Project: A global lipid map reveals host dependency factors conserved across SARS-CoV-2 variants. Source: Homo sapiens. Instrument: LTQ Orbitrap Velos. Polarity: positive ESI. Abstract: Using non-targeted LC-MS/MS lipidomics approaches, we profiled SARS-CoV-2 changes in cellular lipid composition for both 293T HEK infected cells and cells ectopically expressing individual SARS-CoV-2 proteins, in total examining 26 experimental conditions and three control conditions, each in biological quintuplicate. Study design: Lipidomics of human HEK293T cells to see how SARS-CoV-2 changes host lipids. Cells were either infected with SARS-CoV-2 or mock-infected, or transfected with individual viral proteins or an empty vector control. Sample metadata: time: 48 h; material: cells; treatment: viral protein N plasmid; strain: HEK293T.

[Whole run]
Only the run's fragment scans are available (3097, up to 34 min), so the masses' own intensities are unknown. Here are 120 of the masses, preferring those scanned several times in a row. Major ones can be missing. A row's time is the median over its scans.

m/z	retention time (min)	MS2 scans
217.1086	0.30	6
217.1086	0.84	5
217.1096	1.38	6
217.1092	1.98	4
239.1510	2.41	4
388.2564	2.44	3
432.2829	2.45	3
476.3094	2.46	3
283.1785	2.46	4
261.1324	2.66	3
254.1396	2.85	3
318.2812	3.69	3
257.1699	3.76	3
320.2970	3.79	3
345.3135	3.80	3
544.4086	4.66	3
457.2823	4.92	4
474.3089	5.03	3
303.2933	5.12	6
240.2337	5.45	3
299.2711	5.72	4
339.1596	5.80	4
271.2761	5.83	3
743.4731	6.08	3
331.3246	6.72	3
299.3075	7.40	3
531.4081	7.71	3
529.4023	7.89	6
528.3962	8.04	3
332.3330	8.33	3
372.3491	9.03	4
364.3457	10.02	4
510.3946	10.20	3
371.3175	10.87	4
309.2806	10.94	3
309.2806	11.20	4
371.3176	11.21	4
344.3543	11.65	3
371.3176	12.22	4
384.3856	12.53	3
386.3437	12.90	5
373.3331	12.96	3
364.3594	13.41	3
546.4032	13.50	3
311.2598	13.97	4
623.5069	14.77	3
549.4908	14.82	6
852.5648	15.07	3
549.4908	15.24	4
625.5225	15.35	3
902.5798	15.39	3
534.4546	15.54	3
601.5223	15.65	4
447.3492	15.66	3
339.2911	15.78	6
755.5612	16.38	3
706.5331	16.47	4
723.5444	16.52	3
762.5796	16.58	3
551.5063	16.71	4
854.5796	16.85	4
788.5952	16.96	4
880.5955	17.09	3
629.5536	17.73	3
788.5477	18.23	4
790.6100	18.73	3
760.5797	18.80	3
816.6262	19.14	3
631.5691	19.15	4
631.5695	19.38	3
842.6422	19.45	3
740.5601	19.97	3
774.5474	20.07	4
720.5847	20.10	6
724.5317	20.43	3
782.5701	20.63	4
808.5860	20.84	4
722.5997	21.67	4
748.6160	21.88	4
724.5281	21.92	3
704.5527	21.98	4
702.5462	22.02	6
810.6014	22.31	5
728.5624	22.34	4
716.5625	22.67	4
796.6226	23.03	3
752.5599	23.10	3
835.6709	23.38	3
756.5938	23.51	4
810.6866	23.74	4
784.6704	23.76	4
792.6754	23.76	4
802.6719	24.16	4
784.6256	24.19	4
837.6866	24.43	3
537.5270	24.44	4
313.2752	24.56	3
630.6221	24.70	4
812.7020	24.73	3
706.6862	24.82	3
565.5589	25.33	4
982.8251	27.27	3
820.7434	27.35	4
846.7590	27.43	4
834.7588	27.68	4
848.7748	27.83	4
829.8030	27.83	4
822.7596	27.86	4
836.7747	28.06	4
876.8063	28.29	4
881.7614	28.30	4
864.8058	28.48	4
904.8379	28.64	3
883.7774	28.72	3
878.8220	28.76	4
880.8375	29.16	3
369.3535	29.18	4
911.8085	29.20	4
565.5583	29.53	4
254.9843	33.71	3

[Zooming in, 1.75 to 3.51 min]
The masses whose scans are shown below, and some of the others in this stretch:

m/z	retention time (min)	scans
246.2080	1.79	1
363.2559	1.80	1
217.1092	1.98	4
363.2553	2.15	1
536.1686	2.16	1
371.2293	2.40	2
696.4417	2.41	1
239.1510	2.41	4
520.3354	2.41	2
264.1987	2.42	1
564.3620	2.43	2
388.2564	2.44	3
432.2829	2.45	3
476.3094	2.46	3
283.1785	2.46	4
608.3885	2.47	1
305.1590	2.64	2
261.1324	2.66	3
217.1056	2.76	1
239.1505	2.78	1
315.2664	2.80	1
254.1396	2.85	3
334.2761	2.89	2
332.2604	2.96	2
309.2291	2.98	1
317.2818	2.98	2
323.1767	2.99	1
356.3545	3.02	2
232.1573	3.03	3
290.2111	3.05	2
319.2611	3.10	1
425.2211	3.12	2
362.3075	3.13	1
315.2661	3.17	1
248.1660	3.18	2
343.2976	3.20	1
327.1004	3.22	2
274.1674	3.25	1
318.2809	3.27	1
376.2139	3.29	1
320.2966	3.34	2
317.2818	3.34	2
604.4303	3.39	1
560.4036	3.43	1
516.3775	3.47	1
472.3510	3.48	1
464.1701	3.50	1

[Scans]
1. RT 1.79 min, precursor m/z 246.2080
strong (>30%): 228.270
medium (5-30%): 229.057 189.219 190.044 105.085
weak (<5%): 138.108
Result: Best ion formula, uncertain: C13H28NO3+. Much of the strong signal is not assigned to this ion.

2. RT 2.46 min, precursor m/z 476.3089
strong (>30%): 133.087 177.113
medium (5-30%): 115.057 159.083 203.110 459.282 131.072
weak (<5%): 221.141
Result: [M+NH4]+ of C20H42O11: decaethylene glycol, OCCOCCOCCOCCOCCOCCOCCOCCOCCOCCO. Class: Organooxygen compounds.
Possible structures for C20H42O11 [M+NH4]+ (probability):
- decaethylene glycol, OCCOCCOCCOCCOCCOCCOCCOCCOCCOCCO: 0.91
- not listed: 0.09
Annotated peaks:
- 459.282 = C20H43O11+ loss of NH3
- 177.113 = C8H17O4+ from *CCOCCOCCOCCO
- 133.087 = C6H13O3+ from *CCOCCOCCO
- 131.072 = C6H11O3+

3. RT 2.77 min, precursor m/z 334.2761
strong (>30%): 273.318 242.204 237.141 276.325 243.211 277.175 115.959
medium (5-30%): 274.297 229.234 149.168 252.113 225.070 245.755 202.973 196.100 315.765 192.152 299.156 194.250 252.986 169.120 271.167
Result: Best ion formula, uncertain: C21H36NO2+. Much of the strong signal is not assigned to this ion.

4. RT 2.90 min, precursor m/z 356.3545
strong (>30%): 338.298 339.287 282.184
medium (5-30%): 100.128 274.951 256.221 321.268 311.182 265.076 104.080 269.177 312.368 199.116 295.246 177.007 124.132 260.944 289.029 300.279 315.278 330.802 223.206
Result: Best ion formula, uncertain: C22H46NO2+. Much of the strong signal is not assigned to this ion.

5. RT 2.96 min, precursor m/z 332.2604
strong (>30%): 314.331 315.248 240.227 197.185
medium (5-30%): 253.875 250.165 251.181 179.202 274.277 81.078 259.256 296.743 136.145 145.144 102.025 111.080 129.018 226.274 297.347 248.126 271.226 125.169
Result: Best ion formula, uncertain: C21H34NO2+. Much of the strong signal is not assigned to this ion.

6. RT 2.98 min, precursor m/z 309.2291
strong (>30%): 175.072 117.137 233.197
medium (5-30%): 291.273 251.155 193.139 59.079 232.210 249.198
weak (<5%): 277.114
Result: Best ion formula, uncertain: C15H33O6+. This scan alone may not settle the call. Much of the strong signal is not assigned to this ion.

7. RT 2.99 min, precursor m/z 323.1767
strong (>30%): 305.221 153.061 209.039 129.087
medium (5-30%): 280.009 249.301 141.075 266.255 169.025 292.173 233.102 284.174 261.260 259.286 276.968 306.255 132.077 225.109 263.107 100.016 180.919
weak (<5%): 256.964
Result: Best ion formula, uncertain: C20H23N2O2+. This scan alone may not settle the call. Much of the strong signal is not assigned to this ion.

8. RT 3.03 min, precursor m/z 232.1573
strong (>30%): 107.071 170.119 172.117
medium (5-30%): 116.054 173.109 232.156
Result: Low-mass fragments fit 170.119 C9H16NO2+.

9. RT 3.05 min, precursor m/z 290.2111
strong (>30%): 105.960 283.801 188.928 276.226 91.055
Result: Best ion formula, uncertain: C16H29NNaO2+. This ion alone may not settle the call.

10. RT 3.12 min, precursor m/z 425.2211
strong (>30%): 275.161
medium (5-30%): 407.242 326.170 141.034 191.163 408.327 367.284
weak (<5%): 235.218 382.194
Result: Ion formula C23H29N4O4+; adduct and structure open. This scan alone may not settle the call.

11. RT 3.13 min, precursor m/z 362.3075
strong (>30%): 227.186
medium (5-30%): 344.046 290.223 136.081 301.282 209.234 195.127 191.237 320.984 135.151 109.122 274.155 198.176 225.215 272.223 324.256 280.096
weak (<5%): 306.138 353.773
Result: Best ion formula, uncertain: C23H40NO2+. Much of the strong signal is not assigned to this ion.

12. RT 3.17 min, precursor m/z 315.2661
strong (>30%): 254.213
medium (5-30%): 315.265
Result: Candidate ion formulas, none certain: C17H35N2O3+, score 0.34.

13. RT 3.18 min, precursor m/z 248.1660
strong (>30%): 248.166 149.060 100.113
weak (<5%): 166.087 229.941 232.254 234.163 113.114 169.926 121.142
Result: Likely formula C15H21NO2 ([M+H]+, ion C15H22NO2+).
Annotated peaks:
- 248.166 = precursor
- 166.087 = C9H12NO2+ loss of C6H10
- 149.060 = C9H9O2+ loss of C6H13N
- 100.113 = C6H14N+

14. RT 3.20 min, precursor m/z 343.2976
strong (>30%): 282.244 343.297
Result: Ion formula C19H39N2O3+; adduct and structure open.
Annotated peaks:
- 343.297 = precursor
- 282.244 = C17H32NO2+ loss of C2H7NO

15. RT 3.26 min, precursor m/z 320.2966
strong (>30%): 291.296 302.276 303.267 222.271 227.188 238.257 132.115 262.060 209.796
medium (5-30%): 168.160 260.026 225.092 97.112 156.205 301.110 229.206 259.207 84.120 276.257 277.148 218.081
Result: Best ion formula, uncertain: C21H38NO+. This scan alone may not settle the call. Much of the strong signal is not assigned to this ion.

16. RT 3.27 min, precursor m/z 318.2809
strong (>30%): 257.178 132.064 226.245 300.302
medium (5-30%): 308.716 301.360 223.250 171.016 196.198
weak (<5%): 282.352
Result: Ion formula C21H36NO+; adduct and structure open. Much of the strong signal is not assigned to this ion.

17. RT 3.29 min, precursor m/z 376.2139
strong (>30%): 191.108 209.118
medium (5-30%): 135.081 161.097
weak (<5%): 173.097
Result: Level 2: Bisphenol A (2,3-dihydroxypropyl) glycidyl ether | C21H26O5 | [M+NH4]+ | CC(C)(c1ccc(OCC(O)CO)cc1)c1ccc(OCC2CO2)cc1 Stereochemistry is not determined.
Annotated peaks:
- 209.118 = C12H17O3+ from *C(C)(C)c1ccc(OCC(O)CO)cc1
- 191.108 = C12H15O2+ from *C(C)(C)c1ccc(OCC2CO2)cc1
- 173.097 = C12H13O+
- 161.097 = C11H13O+
- 135.081 = C9H11O+

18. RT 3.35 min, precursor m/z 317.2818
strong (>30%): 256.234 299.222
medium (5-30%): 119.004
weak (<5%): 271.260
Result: Ion formula C17H37N2O3+; adduct and structure open. This scan alone may not settle the call. Much of the strong signal is not assigned to this ion.

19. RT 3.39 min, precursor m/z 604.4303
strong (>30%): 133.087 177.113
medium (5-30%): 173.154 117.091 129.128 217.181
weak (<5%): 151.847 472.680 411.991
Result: Likely formula C28H58O12 ([M+NH4]+, ion C28H62NO12+).
Possible structures for C28H58O12 [M+NH4]+ (probability):
- CCCCCCOCCOCCOCCOCCOCCOCCOCCOCCOCCOCCOCCO: 0.47
- CCC(C)CCOCCOCCOCCOCCOCCOCCOCCOCCOCCOCCOCCO (in silico): 0.05
- not listed: 0.48
Annotated peaks:
- 217.181 = C12H25O3+
- 177.113 = C8H17O4+
- 173.154 = C10H21O2+
- 133.087 = C6H13O3+
- 129.128 = C8H17O+
- 117.091 = C6H13O2+

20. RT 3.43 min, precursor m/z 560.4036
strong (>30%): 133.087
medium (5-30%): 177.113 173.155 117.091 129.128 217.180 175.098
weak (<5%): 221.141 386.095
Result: Likely formula C26H54O11 ([M+NH4]+, ion C26H58NO11+). Class: Organooxygen compounds.
Possible structures for C26H54O11 [M+NH4]+ (probability):
- CCCCCCOCCOCCOCCOCCOCCOCCOCCOCCOCCOCCO: 0.45
- CCC(C)CCOCCOCCOCCOCCOCCOCCOCCOCCOCCOCCO (in silico): 0.05
- not listed: 0.50
Annotated peaks:
- 217.180 = C12H25O3+
- 177.113 = C8H17O4+
- 175.098 = C8H15O4+
- 173.155 = C10H21O2+
- 133.087 = C6H13O3+
- 129.128 = C8H17O+
- 117.091 = C6H13O2+

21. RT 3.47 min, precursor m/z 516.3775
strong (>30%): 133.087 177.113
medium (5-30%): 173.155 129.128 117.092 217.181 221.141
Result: [M+NH4]+ of C24H50O10; best candidate, uncertain: CCCCCCOCCOCCOCCOCCOCCOCCOCCOCCOCCO. Class: Organooxygen compounds.
Possible structures for C24H50O10 [M+NH4]+ (probability):
- CCCCCCOCCOCCOCCOCCOCCOCCOCCOCCOCCO: 0.62
- CCC(C)CCOCCOCCOCCOCCOCCOCCOCCOCCOCCO (in silico): 0.03
- not listed: 0.35
Annotated peaks:
- 217.181 = C12H25O3+
- 177.113 = C8H17O4+
- 173.155 = C10H21O2+
- 133.087 = C6H13O3+
- 129.128 = C8H17O+
- 117.092 = C6H13O2+

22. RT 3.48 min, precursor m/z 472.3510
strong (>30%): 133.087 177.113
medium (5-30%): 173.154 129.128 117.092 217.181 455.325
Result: [M+NH4]+ of C22H46O9; best candidate, uncertain: CCCCCCOCCOCCOCCOCCOCCOCCOCCOCCO.
Possible structures for C22H46O9 [M+NH4]+ (probability):
- CCCCCCOCCOCCOCCOCCOCCOCCOCCOCCO: 0.66
- CCC(C)CCOCCOCCOCCOCCOCCOCCOCCOCCO: 0.08
- not listed: 0.26
Annotated peaks:
- 455.325 = C22H47O9+ loss of NH3
- 217.181 = C12H25O3+
- 177.113 = C8H17O4+
- 173.154 = C10H21O2+
- 133.087 = C6H13O3+
- 129.128 = C8H17O+
- 117.092 = C6H13O2+

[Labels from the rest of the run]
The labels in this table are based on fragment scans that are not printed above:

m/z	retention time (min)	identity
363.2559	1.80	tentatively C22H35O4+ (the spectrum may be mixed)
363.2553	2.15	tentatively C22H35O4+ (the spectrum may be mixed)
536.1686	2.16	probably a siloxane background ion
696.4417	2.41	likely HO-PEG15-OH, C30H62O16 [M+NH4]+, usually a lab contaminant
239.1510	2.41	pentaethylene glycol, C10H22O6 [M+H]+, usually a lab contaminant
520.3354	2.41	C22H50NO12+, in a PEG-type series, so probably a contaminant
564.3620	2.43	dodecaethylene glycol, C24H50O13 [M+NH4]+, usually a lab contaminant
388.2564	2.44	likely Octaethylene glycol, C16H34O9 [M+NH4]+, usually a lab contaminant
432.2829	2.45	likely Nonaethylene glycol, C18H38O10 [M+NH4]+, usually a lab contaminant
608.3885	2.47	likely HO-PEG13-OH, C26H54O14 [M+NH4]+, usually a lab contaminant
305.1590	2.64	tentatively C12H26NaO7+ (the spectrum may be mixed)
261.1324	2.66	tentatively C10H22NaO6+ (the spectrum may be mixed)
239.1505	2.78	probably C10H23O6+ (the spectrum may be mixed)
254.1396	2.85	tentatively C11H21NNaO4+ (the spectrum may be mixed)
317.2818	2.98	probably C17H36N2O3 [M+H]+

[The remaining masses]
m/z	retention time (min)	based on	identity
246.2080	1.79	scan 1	tentatively C13H28NO3+ (the spectrum may be mixed)
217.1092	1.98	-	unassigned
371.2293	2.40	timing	probably [M+H]+ of the molecule that gives 388.2564 (likely Octaethylene glycol), usually a lab contaminant
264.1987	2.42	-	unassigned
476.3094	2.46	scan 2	decaethylene glycol, C20H42O11 [M+NH4]+, usually a lab contaminant
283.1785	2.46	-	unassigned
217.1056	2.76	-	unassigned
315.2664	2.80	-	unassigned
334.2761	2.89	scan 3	tentatively C21H36NO2+ (the spectrum may be mixed)
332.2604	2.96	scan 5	tentatively C21H34NO2+ (the spectrum may be mixed)
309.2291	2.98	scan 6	tentatively C15H33O6+ (the spectrum may be mixed)
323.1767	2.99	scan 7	tentatively C20H23N2O2+ (the spectrum may be mixed)
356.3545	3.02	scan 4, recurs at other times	tentatively C22H46NO2+ (the spectrum may be mixed) (perhaps background, or a peak's tail)
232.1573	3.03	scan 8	unassigned
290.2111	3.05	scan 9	tentatively C16H29NNaO2+
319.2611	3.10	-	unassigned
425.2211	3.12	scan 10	probably C23H29N4O4+
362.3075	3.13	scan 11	tentatively C23H40NO2+ (the spectrum may be mixed)
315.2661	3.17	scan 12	unassigned
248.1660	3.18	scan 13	probably C15H21NO2 [M+H]+
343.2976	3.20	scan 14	C19H39N2O3+
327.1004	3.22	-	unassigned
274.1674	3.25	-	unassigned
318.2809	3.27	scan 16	probably C21H36NO+ (the spectrum may be mixed)
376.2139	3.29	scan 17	putatively Bisphenol A (2,3-dihydroxypropyl) glycidyl ether, C21H26O5 [M+NH4]+, usually a lab contaminant
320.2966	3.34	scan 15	tentatively C21H38NO+ (the spectrum may be mixed)
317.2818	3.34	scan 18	probably C17H37N2O3+ (the spectrum may be mixed)
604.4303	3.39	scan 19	probably C28H58O12 [M+NH4]+, in a PEG-type series, so probably a contaminant
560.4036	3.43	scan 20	probably C26H54O11 [M+NH4]+, in a PEG-type series, so probably a contaminant
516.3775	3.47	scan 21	tentatively CCCCCCOCCOCCOCCOCCOCCOCCOCCOCCOCCO, C24H50O10 [M+NH4]+, usually a lab contaminant
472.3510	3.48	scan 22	tentatively CCCCCCOCCOCCOCCOCCOCCOCCOCCOCCO, C22H46O9 [M+NH4]+, usually a lab contaminant
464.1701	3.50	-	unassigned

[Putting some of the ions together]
- At 2.44 min, 2 masses probably come from one molecule, likely Octaethylene glycol (C16H34O9), usually a lab contaminant: 388.2564 [M+NH4]+ and 371.2293 [M+H]+.